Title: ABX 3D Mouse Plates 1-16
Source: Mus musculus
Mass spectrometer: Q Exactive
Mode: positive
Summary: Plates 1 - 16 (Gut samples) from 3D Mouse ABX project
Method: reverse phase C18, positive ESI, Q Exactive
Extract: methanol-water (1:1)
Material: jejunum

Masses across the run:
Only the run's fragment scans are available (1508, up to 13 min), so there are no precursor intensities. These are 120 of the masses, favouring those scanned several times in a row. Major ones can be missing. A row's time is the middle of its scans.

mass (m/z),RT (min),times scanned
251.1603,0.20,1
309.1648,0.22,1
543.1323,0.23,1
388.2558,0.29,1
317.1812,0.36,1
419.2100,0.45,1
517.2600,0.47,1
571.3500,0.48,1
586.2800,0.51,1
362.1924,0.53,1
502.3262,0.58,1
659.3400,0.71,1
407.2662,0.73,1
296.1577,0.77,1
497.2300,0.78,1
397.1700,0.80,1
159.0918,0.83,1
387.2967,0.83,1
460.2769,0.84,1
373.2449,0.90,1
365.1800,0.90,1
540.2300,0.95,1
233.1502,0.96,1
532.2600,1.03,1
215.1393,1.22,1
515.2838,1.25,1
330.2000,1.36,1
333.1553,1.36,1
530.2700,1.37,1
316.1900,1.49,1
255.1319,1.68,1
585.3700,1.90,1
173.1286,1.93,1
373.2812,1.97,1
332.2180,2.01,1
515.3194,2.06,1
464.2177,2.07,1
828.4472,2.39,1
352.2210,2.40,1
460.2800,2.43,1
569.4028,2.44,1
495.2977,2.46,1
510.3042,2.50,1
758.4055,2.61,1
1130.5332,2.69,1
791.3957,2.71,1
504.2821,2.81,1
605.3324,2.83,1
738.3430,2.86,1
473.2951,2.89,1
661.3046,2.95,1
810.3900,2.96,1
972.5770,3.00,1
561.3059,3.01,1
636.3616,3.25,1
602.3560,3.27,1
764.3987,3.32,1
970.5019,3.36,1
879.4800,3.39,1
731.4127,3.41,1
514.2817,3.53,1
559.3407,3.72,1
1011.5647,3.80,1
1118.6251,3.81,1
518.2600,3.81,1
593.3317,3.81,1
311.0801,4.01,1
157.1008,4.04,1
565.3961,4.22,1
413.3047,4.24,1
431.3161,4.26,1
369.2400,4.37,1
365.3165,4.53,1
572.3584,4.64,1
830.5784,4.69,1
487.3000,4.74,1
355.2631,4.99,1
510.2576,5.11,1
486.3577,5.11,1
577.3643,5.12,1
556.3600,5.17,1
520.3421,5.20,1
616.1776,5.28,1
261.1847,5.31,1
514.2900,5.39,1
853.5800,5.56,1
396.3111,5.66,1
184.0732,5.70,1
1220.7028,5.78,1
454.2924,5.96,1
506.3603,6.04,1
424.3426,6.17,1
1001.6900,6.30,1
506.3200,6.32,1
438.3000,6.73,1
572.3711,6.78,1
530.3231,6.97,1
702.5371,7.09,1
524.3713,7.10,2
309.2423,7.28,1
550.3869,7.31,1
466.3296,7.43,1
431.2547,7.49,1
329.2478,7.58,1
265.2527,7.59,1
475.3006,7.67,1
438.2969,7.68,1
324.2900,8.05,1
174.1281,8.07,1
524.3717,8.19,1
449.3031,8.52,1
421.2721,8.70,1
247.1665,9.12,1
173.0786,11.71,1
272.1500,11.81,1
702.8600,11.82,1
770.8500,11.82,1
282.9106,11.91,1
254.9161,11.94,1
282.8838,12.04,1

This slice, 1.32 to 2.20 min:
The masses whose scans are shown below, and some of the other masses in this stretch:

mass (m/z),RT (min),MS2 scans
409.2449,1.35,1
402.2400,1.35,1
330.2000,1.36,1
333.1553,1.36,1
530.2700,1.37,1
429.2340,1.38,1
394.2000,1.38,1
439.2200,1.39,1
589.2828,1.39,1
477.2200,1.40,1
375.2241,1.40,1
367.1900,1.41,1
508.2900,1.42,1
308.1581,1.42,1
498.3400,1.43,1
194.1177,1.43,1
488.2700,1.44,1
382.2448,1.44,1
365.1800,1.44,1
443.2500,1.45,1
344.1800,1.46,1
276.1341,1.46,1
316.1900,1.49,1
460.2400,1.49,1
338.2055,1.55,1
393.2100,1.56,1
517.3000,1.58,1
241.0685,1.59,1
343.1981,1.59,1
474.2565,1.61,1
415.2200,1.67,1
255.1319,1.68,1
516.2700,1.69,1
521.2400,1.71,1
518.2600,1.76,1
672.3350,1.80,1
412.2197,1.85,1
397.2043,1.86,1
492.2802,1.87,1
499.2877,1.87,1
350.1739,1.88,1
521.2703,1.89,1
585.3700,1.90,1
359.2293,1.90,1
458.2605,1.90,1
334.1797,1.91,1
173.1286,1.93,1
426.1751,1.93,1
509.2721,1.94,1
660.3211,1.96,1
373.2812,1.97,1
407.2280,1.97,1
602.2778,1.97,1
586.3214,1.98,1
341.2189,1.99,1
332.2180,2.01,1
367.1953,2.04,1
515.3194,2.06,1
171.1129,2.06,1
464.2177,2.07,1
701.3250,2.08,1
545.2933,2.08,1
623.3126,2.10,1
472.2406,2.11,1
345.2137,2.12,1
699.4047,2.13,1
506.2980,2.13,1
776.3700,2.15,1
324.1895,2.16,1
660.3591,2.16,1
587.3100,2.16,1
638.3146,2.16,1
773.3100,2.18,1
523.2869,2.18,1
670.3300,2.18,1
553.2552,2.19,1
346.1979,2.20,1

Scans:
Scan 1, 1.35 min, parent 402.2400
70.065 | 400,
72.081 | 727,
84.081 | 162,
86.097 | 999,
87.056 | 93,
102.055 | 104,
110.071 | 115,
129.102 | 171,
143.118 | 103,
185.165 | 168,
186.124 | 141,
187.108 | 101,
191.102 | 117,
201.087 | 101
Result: Fragments with one fitting formula: 143.118 C7H15N2O+, 110.071 C5H8N3+, 102.055 C4H8NO2+, 87.056 C3H7N2O+, 86.097 C5H12N+, 84.081 C5H10N+, 72.081 C4H10N+, 70.065 C4H8N+.

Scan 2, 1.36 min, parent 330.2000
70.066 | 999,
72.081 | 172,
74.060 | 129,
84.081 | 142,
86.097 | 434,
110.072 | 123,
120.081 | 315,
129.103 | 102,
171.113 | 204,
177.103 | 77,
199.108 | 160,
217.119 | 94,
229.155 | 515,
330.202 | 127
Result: C15H28N3O5+; most likely C15H27N3O5 as [M+H]+. No structure assigned.
Peak assignments: 70.066 C4H8N+; 72.081 C4H10N+; 74.060 C3H8NO+; 84.081 C5H10N+; 86.097 C5H12N+; 110.072 C5H8N3+; 120.081 C8H10N+; 171.113 C8H15N2O2+; 177.103 C10H13N2O+; 199.108 C9H15N2O3+; 217.119 C9H17N2O4+; 229.155 C11H21N2O3+; 330.202 C15H28N3O5+ precursor

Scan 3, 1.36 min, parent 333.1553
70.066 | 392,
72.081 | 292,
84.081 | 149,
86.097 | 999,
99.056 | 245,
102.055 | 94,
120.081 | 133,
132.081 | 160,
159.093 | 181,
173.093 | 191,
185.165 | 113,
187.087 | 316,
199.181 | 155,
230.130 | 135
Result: Likely CC(N)C(=O)NC(Cc1c[nH]c2ccccc12)C(=O)NCC(=O)O or a close isomer (C16H20N4O4, [M+H]+).
Peak assignments: 70.066 C4H8N+; 72.081 C4H10N+; 84.081 C5H10N+; 86.097 C5H12N+; 99.056 C4H7N2O+; 102.055 C4H8NO2+; 120.081 C8H10N+; 132.081 C9H10N+; 159.093 C10H11N2+; 173.093 C7H13N2O3+; 187.087 C11H11N2O+; 230.130 C13H16N3O+

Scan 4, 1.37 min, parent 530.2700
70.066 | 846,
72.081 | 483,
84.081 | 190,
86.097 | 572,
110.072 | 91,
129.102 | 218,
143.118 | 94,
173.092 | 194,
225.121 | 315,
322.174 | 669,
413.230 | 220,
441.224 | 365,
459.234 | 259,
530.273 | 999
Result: C23H37N7NaO6+; most likely C23H37N7O6 as [M+Na]+. No structure assigned.
Peak assignments: 70.066 C4H8N+; 72.081 C4H10N+; 84.081 C5H10N+; 86.097 C5H12N+; 110.072 C5H8N3+; 143.118 C7H15N2O+; 173.092 C7H13N2O3+; 225.121 C9H18N2NaO3+; 413.230 C21H29N6O3+; 530.273 C23H37N7NaO6+ precursor
Candidates for C23H37N7O6 [M+Na]+, with the chance of each: CC(C)CC(NC(=O)C(C)N)C(=O)N1CCCC1C(=O)NC(Cc1c[nH]cn1)C(=O)NC(C)C(=O)O: 7%; CCC(C)C(N)C(=O)NC(C)C(=O)N1CCCC1C(=O)NC(Cc1cnc[nH]1)C(=O)NC(C)C(=O)O (in silico): 4%; CCC(C)C(NC(=O)C1CCCN1C(=O)C(C)NC(=O)C(N)Cc1cnc[nH]1)C(=O)NC(C)C(=O)O (in silico): 3%; none of these: 86%

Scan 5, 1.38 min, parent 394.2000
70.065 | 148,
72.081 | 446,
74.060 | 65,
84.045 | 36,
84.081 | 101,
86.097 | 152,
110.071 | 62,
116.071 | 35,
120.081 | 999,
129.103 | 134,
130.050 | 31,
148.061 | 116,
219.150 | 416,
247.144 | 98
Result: Fragments with one fitting formula: 148.061 C5H10NO4+, 120.081 C8H10N+, 110.071 C5H8N3+, 86.097 C5H12N+, 84.081 C5H10N+, 74.060 C3H8NO+, 72.081 C4H10N+, 70.065 C4H8N+.

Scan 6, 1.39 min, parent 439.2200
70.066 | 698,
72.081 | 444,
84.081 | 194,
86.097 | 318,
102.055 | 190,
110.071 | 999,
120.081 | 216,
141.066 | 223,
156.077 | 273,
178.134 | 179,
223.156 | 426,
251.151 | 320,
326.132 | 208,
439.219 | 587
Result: Fragments with one fitting formula: 156.077 C6H10N3O2+, 141.066 C6H9N2O2+, 120.081 C8H10N+, 110.071 C5H8N3+, 102.055 C4H8NO2+, 86.097 C5H12N+, 84.081 C5H10N+, 72.081 C4H10N+, 70.066 C4H8N+.

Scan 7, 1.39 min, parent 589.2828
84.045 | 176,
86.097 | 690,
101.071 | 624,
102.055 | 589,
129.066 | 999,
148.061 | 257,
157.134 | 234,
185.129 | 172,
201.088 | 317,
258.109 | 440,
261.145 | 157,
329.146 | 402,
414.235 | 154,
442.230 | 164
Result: C24H41N6O11+; most likely C24H40N6O11 as [M+H]+. No structure assigned. Class: Carboxylic acids and derivatives.
Peak assignments: 84.045 C4H6NO+; 86.097 C5H12N+; 101.071 C4H9N2O+; 102.055 C4H8NO2+; 129.066 C5H9N2O2+; 148.061 C5H10NO4+; 157.134 C8H17N2O+; 185.129 C9H17N2O2+; 201.088 C8H13N2O4+; 258.109 C10H16N3O5+; 261.145 C11H21N2O5+; 329.146 C13H21N4O6+

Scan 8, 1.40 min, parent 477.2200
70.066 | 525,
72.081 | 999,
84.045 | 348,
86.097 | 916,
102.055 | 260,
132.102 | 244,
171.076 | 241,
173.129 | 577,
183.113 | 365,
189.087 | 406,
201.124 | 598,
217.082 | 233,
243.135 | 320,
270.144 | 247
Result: Fragments with one fitting formula: 173.129 C8H17N2O2+, 171.076 C7H11N2O3+, 132.102 C6H14NO2+, 102.055 C4H8NO2+, 86.097 C5H12N+, 84.045 C4H6NO+, 72.081 C4H10N+, 70.066 C4H8N+. Tentative formulas, best first: C19H33N4O10+ 0.10.

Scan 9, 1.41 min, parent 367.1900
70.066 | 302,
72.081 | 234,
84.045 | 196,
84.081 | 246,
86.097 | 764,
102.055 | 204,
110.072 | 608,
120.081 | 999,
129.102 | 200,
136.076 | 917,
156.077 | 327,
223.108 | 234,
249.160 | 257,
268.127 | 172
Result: Fragments with one fitting formula: 156.077 C6H10N3O2+, 136.076 C8H10NO+, 120.081 C8H10N+, 110.072 C5H8N3+, 102.055 C4H8NO2+, 86.097 C5H12N+, 84.081 C5H10N+, 84.045 C4H6NO+, 72.081 C4H10N+, 70.066 C4H8N+.

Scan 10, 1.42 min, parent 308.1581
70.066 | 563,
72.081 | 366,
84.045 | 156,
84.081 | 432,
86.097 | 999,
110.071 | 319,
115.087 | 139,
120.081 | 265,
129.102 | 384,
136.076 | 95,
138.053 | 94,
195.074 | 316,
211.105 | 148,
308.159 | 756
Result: C13H23N3NaO4+; most likely C13H23N3O4 as [M+Na]+. No structure assigned.
Peak assignments: 70.066 C4H8N+; 72.081 C4H10N+; 84.045 C4H6NO+; 84.081 C5H10N+; 86.097 C5H12N+; 110.071 C5H8N3+; 115.087 C5H11N2O+; 120.081 C8H10N+; 136.076 C8H10NO+; 138.053 C5H9NNaO2+; 195.074 C7H12N2NaO3+; 211.105 C8H16N2NaO3+ (C5H7NO lost); 308.159 C13H23N3NaO4+ precursor

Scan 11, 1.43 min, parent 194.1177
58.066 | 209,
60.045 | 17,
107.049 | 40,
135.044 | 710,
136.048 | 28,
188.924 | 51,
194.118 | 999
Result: Tentatively (4-carboxyphenyl)methyl-trimethylazanium, C[N+](C)(C)Cc1ccc(C(=O)O)cc1 (C11H16NO2, [M]+).
Peak assignments: 58.066 C3H8N+; 107.049 C7H7O+ (C4H9NO lost); 135.044 C8H7O2+ (C3H9N lost); 194.118 C11H16NO2+ precursor
Candidates for C11H16NO2 [M]+, with the chance of each: (4-carboxyphenyl)methyl-trimethylazanium, C[N+](C)(C)Cc1ccc(C(=O)O)cc1: 57%; (3-carboxyphenyl)methyl-trimethylazanium, C[N+](C)(C)Cc1cccc(C(=O)O)c1: 6%; none of these: 37%

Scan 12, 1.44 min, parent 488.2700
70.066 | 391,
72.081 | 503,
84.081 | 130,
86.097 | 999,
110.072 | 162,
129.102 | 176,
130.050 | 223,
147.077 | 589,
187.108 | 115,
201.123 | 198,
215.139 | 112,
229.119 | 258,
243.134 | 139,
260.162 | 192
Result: Ion formula probably C21H38N5O8+.
Peak assignments: 70.066 C4H8N+; 72.081 C4H10N+; 84.081 C5H10N+; 86.097 C5H12N+; 110.072 C5H8N3+; 130.050 C5H8NO3+; 147.077 C5H11N2O3+; 187.108 C8H15N2O3+; 201.123 C9H17N2O3+; 215.139 C10H19N2O3+; 229.119 C10H17N2O4+; 243.134 C11H19N2O4+; 260.162 C11H22N3O4+

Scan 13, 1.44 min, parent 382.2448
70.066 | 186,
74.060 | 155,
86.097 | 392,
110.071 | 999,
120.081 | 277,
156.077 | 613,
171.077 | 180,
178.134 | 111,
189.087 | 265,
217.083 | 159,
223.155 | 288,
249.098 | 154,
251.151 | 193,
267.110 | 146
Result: C18H32N5O4+; most likely C18H31N5O4 as [M+H]+. No structure assigned. Class: Polypeptides.
Peak assignments: 70.066 C4H8N+; 74.060 C3H8NO+; 86.097 C5H12N+; 110.071 C5H8N3+; 120.081 C8H10N+; 156.077 C6H10N3O2+; 171.077 C7H11N2O3+; 178.134 C10H16N3+; 189.087 C7H13N2O4+; 223.155 C11H19N4O+; 251.151 C12H19N4O2+; 267.110 C11H15N4O4+

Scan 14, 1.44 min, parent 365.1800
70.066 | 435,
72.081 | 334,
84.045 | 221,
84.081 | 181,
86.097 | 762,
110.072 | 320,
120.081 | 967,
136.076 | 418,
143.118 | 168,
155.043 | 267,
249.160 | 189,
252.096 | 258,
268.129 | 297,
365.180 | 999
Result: C15H26N4NaO5+; most likely C15H26N4O5 as [M+Na]+. No structure assigned. This ion alone may not settle the call.
Peak assignments: 70.066 C4H8N+; 72.081 C4H10N+; 84.045 C4H6NO+; 84.081 C5H10N+; 86.097 C5H12N+; 110.072 C5H8N3+; 120.081 C8H10N+; 136.076 C8H10NO+; 143.118 C7H15N2O+; 155.043 C4H8N2NaO3+; 249.160 C14H21N2O2+; 252.096 C9H15N3NaO4+; 365.180 C15H26N4NaO5+ precursor

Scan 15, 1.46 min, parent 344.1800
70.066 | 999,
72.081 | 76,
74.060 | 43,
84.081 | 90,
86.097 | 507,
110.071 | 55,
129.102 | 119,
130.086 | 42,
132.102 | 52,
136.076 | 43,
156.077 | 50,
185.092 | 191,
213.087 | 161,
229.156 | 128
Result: [M+H]+ of C15H25N3O6; a weak lead is Asp-Pro-Ile, CCC(C)C(NC(=O)C1CCCN1C(=O)C(N)CC(=O)O)C(=O)O or something close to it.
Peak assignments: 70.066 C4H8N+; 72.081 C4H10N+; 74.060 C3H8NO+; 84.081 C5H10N+; 86.097 C5H12N+; 110.071 C5H8N3+; 130.086 C6H12NO2+; 132.102 C6H14NO2+; 136.076 C8H10NO+; 156.077 C6H10N3O2+; 185.092 C8H13N2O3+; 213.087 C9H13N2O4+; 229.156 C11H21N2O3+
Candidates for C15H25N3O6 [M+H]+, with the chance of each: Asp-Pro-Ile, CCC(C)C(NC(=O)C1CCCN1C(=O)C(N)CC(=O)O)C(=O)O: 24%; Asp-Pro-Leu, CC(C)CC(NC(=O)C1CCCN1C(=O)C(N)CC(=O)O)C(=O)O: 16%; none of these: 60%

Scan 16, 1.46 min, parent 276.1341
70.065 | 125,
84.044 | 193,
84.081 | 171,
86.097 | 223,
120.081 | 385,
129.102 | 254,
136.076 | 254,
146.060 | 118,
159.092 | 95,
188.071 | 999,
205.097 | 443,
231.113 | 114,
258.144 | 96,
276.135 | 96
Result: [M+H]+ of C14H17N3O3; a weak lead is Alanyl-tryptophan, CC(N)C(=O)NC(Cc1c[nH]c2ccccc12)C(=O)O or something close to it. Class: Carboxylic acids and derivatives. This scan alone may not settle the call.
Peak assignments: 70.065 C4H8N+; 84.044 C4H6NO+; 84.081 C5H10N+; 86.097 C5H12N+; 120.081 C8H10N+; 136.076 C8H10NO+; 146.060 C9H8NO+; 159.092 C10H11N2+; 188.071 C11H10NO2+ (C3H8N2O lost); 205.097 C11H13N2O2+ (C3H5NO lost); 231.113 C13H15N2O2+ (CH3NO lost); 276.135 C14H18N3O3+ precursor

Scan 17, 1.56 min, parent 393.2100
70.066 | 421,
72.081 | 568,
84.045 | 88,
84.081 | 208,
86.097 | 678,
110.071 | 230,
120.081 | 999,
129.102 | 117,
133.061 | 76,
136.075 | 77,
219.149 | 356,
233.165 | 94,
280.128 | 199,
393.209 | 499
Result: Ion formula probably C17H30N4NaO5+. This ion alone may not settle the call.
Peak assignments: 70.066 C4H8N+; 72.081 C4H10N+; 84.045 C4H6NO+; 84.081 C5H10N+; 86.097 C5H12N+; 110.071 C5H8N3+; 120.081 C8H10N+; 133.061 C4H9N2O3+; 136.075 C8H10NO+; 219.149 C13H19N2O+; 233.165 C14H21N2O+; 280.128 C11H19N3NaO4+; 393.209 C17H30N4NaO5+ precursor

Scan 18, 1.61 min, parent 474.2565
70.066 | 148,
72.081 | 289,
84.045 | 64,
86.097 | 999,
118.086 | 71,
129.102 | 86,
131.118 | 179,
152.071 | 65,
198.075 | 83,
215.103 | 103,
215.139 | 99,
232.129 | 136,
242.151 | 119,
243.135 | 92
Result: C20H36N5O8+; most likely C20H35N5O8 as [M+H]+. No structure assigned.
Peak assignments: 70.066 C4H8N+; 72.081 C4H10N+; 84.045 C4H6NO+; 86.097 C5H12N+; 118.086 C5H12NO2+; 131.118 C6H15N2O+; 152.071 C8H10NO2+; 215.103 C9H15N2O4+; 215.139 C10H19N2O3+; 232.129 C9H18N3O4+; 242.151 C11H20N3O3+; 243.135 C11H19N2O4+
Candidates for C20H35N5O8 [M+H]+, with the chance of each: CC(C)CC(N)C(=O)NC(CCC(=O)O)C(=O)NC(CC(N)=O)C(=O)NC(C(=O)O)C(C)C (in silico): 12%; none of these: 88%

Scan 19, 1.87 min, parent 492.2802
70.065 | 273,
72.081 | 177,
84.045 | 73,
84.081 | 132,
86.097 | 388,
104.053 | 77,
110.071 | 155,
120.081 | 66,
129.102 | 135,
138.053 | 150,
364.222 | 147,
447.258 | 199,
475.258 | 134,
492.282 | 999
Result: C22H39N5NaO6+; most likely C22H39N5O6 as [M+Na]+. No structure assigned. This ion alone may not settle the call.
Peak assignments: 70.065 C4H8N+; 72.081 C4H10N+; 84.045 C4H6NO+; 84.081 C5H10N+; 86.097 C5H12N+; 110.071 C5H8N3+; 120.081 C8H10N+; 138.053 C5H9NNaO2+; 447.258 C21H36N4NaO5+ (CH3NO lost); 492.282 C22H39N5NaO6+ precursor

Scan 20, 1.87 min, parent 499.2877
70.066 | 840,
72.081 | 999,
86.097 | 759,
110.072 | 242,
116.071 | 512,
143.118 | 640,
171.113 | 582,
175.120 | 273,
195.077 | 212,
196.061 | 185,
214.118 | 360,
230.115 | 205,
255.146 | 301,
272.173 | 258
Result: Ion formula C22H39N6O7+; adduct and structure open.
Peak assignments: 70.066 C4H8N+; 72.081 C4H10N+; 86.097 C5H12N+; 110.072 C5H8N3+; 116.071 C5H10NO2+; 143.118 C7H15N2O+; 171.113 C8H15N2O2+; 175.120 C6H15N4O2+; 195.077 C9H11N2O3+; 196.061 C9H10NO4+; 214.118 C9H16N3O3+; 255.146 C11H19N4O3+; 272.173 C11H22N5O3+

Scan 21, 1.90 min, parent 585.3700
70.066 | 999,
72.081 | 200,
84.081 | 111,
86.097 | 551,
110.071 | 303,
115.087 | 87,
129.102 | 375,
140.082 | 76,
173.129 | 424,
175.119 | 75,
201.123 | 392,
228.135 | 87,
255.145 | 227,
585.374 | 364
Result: C26H49N8O7+; most likely C26H48N8O7 as [M+H]+. No structure assigned.
Peak assignments: 70.066 C4H8N+; 72.081 C4H10N+; 84.081 C5H10N+; 86.097 C5H12N+; 110.071 C5H8N3+; 115.087 C5H11N2O+; 140.082 C6H10N3O+; 173.129 C8H17N2O2+; 175.119 C6H15N4O2+; 201.123 C9H17N2O3+; 228.135 C10H18N3O3+; 585.374 C26H49N8O7+ precursor

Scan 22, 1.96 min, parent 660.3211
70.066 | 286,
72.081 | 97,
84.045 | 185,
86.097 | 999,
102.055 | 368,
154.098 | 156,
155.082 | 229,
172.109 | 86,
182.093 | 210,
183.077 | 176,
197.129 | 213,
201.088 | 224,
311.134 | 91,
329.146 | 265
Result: C27H46N7O12+; most likely C27H45N7O12 as [M+H]+. No structure assigned.
Peak assignments: 70.066 C4H8N+; 72.081 C4H10N+; 84.045 C4H6NO+; 86.097 C5H12N+; 102.055 C4H8NO2+; 154.098 C7H12N3O+; 155.082 C7H11N2O2+; 172.109 C7H14N3O2+; 182.093 C8H12N3O2+; 183.077 C8H11N2O3+; 197.129 C10H17N2O2+

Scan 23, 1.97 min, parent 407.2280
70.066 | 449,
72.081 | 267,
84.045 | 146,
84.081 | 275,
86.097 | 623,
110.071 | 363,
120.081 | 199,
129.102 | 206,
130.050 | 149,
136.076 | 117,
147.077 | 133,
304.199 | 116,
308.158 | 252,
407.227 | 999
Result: C18H32N4NaO5+; most likely C18H32N4O5 as [M+Na]+. No structure assigned.
Peak assignments: 70.066 C4H8N+; 72.081 C4H10N+; 84.045 C4H6NO+; 84.081 C5H10N+; 86.097 C5H12N+; 110.071 C5H8N3+; 120.081 C8H10N+; 130.050 C5H8NO3+; 136.076 C8H10NO+; 147.077 C5H11N2O3+; 304.199 C15H27N3NaO2+; 308.158 C13H23N3NaO4+ (C5H9NO lost); 407.227 C18H32N4NaO5+ precursor

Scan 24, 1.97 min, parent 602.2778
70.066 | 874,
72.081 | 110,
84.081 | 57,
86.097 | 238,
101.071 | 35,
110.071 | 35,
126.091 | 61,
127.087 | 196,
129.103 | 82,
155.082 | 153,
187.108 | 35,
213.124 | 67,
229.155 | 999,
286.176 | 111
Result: Ion formula C24H40N7O11+; adduct and structure open.
Peak assignments: 70.066 C4H8N+; 72.081 C4H10N+; 84.081 C5H10N+; 86.097 C5H12N+; 126.091 C7H12NO+; 127.087 C6H11N2O+; 155.082 C7H11N2O2+; 213.124 C10H17N2O3+; 229.155 C11H21N2O3+; 286.176 C13H24N3O4+

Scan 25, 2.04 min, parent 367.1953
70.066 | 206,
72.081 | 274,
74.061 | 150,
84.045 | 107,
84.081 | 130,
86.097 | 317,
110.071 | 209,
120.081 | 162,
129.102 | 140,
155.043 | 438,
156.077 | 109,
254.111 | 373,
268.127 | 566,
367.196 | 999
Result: C15H28N4NaO5+; most likely C15H28N4O5 as [M+Na]+. No structure assigned.
Peak assignments: 70.066 C4H8N+; 72.081 C4H10N+; 74.061 C3H8NO+; 84.045 C4H6NO+; 84.081 C5H10N+; 86.097 C5H12N+; 110.071 C5H8N3+; 120.081 C8H10N+; 155.043 C4H8N2NaO3+; 156.077 C6H10N3O2+; 254.111 C9H17N3NaO4+; 268.127 C10H19N3NaO4+ (C5H9NO lost); 367.196 C15H28N4NaO5+ precursor

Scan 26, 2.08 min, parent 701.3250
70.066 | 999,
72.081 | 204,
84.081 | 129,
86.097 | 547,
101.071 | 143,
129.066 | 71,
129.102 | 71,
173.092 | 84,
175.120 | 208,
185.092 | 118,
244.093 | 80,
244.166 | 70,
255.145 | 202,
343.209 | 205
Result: Ion formula probably C27H45N10O12+.
Peak assignments: 70.066 C4H8N+; 72.081 C4H10N+; 84.081 C5H10N+; 86.097 C5H12N+; 101.071 C4H9N2O+; 129.066 C5H9N2O2+; 173.092 C7H13N2O3+; 175.120 C6H15N4O2+; 185.092 C8H13N2O3+; 244.093 C9H14N3O5+; 244.166 C11H22N3O3+
Candidates for C27H44N10O12 [M+H]+, with the chance of each: CC(N)C(=O)NCC(=O)NC(CC(=O)O)C(=O)NC(CC(=O)O)C(=O)NC(C)C(=O)N1CCCC1C(=O)NC(CCCN=C(N)N)C(=O)O: 21%; none of these: 79%

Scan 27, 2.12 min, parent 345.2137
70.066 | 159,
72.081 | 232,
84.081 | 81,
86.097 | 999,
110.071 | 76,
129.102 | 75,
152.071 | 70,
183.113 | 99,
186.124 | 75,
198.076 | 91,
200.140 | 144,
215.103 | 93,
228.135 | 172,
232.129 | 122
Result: Comes out with scan 25, and the two masses fit one molecule, C15H28N4O5, as [M+Na]+ there and [M+H]+ here. [M+H]+ of C15H28N4O5; a weak lead is Ile-Asn-Val, CCC(C)C(N)C(=O)NC(CC(N)=O)C(=O)NC(C(=O)O)C(C)C or something close to it.
Peak assignments: 70.066 C4H8N+; 72.081 C4H10N+; 84.081 C5H10N+; 86.097 C5H12N+; 110.071 C5H8N3+; 152.071 C8H10NO2+; 183.113 C9H15N2O2+; 186.124 C8H16N3O2+; 198.076 C9H12NO4+; 200.140 C9H18N3O2+; 215.103 C9H15N2O4+; 228.135 C10H18N3O3+; 232.129 C9H18N3O4+
Candidates for C15H28N4O5 [M+H]+, with the chance of each: Ile-Asn-Val, CCC(C)C(N)C(=O)NC(CC(N)=O)C(=O)NC(C(=O)O)C(C)C: 38%; Leu-Asn-Val, CC(C)CC(N)C(=O)NC(CC(N)=O)C(=O)NC(C(=O)O)C(C)C: 7%; none of these: 55%

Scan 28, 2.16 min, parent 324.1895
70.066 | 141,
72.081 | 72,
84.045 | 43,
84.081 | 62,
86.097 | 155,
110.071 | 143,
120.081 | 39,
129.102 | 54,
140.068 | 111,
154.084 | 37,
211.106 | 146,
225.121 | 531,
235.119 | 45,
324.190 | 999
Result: C14H27N3NaO4+; most likely C14H27N3O4 as [M+Na]+. No structure assigned.
Peak assignments: 70.066 C4H8N+; 72.081 C4H10N+; 84.045 C4H6NO+; 84.081 C5H10N+; 86.097 C5H12N+; 110.071 C5H8N3+; 120.081 C8H10N+; 140.068 C5H11NNaO2+; 154.084 C6H13NNaO2+; 211.106 C8H16N2NaO3+; 225.121 C9H18N2NaO3+ (C5H9NO lost); 324.190 C14H27N3NaO4+ precursor

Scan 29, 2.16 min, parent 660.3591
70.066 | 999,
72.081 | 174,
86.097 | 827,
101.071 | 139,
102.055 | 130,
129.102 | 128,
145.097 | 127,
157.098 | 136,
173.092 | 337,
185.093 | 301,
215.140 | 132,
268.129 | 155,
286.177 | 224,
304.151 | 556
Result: Ion formula probably C28H50N7O11+.
Peak assignments: 70.066 C4H8N+; 72.081 C4H10N+; 86.097 C5H12N+; 101.071 C4H9N2O+; 102.055 C4H8NO2+; 145.097 C6H13N2O2+; 157.098 C7H13N2O2+; 173.092 C7H13N2O3+; 185.093 C8H13N2O3+; 215.140 C10H19N2O3+; 268.129 C12H18N3O4+; 304.151 C12H22N3O6+

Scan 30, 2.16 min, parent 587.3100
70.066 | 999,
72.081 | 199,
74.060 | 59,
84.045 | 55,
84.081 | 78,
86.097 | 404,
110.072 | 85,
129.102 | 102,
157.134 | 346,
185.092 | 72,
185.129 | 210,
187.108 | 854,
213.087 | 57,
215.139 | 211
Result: Fragments with one fitting formula: 157.134 C8H17N2O+, 110.072 C5H8N3+, 86.097 C5H12N+, 84.081 C5H10N+, 84.045 C4H6NO+, 74.060 C3H8NO+, 72.081 C4H10N+, 70.066 C4H8N+.

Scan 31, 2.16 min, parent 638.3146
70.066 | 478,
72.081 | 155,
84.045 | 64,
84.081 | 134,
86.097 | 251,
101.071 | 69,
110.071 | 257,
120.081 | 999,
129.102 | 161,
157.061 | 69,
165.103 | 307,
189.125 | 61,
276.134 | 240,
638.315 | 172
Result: Ion formula probably C28H44N7O10+.
Peak assignments: 70.066 C4H8N+; 72.081 C4H10N+; 84.045 C4H6NO+; 84.081 C5H10N+; 86.097 C5H12N+; 101.071 C4H9N2O+; 110.071 C5H8N3+; 120.081 C8H10N+; 157.061 C6H9N2O3+; 165.103 C9H13N2O+; 276.134 C14H18N3O3+; 638.315 C28H44N7O10+ precursor
Candidates for C28H43N7O10 [M+H]+, with the chance of each: CC(NC(=O)C(CO)NC(=O)C(CO)NC(=O)C(CCC(N)=O)NC(=O)C(N)Cc1ccccc1)C(=O)NC(C(=O)O)C(C)C (in silico): 11%; none of these: 89%

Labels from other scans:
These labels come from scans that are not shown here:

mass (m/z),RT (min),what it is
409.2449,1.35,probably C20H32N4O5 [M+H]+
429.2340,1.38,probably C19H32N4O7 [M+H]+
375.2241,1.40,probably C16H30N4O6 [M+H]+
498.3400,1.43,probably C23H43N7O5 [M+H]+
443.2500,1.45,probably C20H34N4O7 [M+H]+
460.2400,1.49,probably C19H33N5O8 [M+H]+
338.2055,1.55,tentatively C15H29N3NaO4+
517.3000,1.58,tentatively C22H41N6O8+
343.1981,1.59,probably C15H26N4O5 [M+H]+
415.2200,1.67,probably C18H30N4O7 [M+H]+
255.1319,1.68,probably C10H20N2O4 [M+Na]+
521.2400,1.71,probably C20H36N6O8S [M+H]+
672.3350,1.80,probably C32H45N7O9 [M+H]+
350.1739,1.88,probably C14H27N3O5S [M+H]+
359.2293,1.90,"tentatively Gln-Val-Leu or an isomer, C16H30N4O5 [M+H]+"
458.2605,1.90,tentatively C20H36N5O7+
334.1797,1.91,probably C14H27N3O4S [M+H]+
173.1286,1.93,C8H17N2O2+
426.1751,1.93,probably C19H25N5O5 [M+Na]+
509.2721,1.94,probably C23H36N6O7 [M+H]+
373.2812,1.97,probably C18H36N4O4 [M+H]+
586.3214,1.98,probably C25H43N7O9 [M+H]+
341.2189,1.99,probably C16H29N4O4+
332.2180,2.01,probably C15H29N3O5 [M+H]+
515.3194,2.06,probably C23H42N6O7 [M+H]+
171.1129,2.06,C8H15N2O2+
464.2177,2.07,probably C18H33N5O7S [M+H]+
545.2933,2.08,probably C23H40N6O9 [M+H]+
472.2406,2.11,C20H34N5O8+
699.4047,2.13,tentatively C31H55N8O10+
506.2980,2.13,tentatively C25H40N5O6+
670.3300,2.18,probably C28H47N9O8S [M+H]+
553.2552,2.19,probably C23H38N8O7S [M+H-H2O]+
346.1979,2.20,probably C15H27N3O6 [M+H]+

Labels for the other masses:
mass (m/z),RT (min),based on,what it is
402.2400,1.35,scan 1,unknown
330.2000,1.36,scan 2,probably C15H27N3O5 [M+H]+
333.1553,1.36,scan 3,"likely CC(N)C(=O)NC(Cc1c[nH]c2ccccc12)C(=O)NCC(=O)O or an isomer, C16H20N4O4 [M+H]+"
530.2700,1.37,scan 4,probably C23H37N7O6 [M+Na]+
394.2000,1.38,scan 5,unknown
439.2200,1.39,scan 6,unknown
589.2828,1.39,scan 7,probably C24H40N6O11 [M+H]+
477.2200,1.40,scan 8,unknown
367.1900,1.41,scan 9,unknown
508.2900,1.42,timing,probably [M+H]+ of the molecule that gives 530.2700 (C23H37N7O6)
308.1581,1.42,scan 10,probably C13H23N3O4 [M+Na]+
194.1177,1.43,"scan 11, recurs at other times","tentatively (4-carboxyphenyl)methyl-trimethylazanium, C11H16NO2 [M]+, usually a lab contaminant (perhaps background, or a peak's tail)"
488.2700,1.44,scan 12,tentatively C21H38N5O8+
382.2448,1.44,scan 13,probably C18H31N5O4 [M+H]+
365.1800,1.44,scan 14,probably C15H26N4O5 [M+Na]+
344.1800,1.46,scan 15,"tentatively Asp-Pro-Ile or an isomer, C15H25N3O6 [M+H]+"
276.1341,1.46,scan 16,"tentatively Alanyl-tryptophan or an isomer, C14H17N3O3 [M+H]+"
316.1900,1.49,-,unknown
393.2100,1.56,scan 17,tentatively C17H30N4NaO5+
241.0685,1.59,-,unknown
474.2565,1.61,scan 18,probably C20H35N5O8 [M+H]+
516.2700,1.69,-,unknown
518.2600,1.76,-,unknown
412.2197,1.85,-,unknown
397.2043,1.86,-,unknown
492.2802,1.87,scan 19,probably C22H39N5O6 [M+Na]+
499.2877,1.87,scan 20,C22H39N6O7+
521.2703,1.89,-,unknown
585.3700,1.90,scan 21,probably C26H48N8O7 [M+H]+
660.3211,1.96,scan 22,probably C27H45N7O12 [M+H]+
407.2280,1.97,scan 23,probably C18H32N4O5 [M+Na]+
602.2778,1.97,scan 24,C24H40N7O11+
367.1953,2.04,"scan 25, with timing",probably [M+Na]+ of the molecule that gives 345.2137 (tentatively Ile-Asn-Val or an isomer)
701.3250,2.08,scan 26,tentatively C27H45N10O12+
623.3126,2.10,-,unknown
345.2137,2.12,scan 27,"tentatively Ile-Asn-Val or an isomer, C15H28N4O5 [M+H]+"
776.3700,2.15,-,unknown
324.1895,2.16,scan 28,probably C14H27N3O4 [M+Na]+
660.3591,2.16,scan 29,tentatively C28H50N7O11+
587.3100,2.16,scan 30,unknown
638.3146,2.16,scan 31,tentatively C28H44N7O10+
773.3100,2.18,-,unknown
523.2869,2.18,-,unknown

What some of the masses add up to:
- At 1.37 min, 2 masses probably come from one molecule, C23H37N7O6: 530.2700 [M+Na]+ and 508.2900 [M+H]+.
- At 2.12 min, 2 masses probably come from one molecule, tentatively Ile-Asn-Val or an isomer (C15H28N4O5): 345.2137 [M+H]+ and 367.1953 [M+Na]+.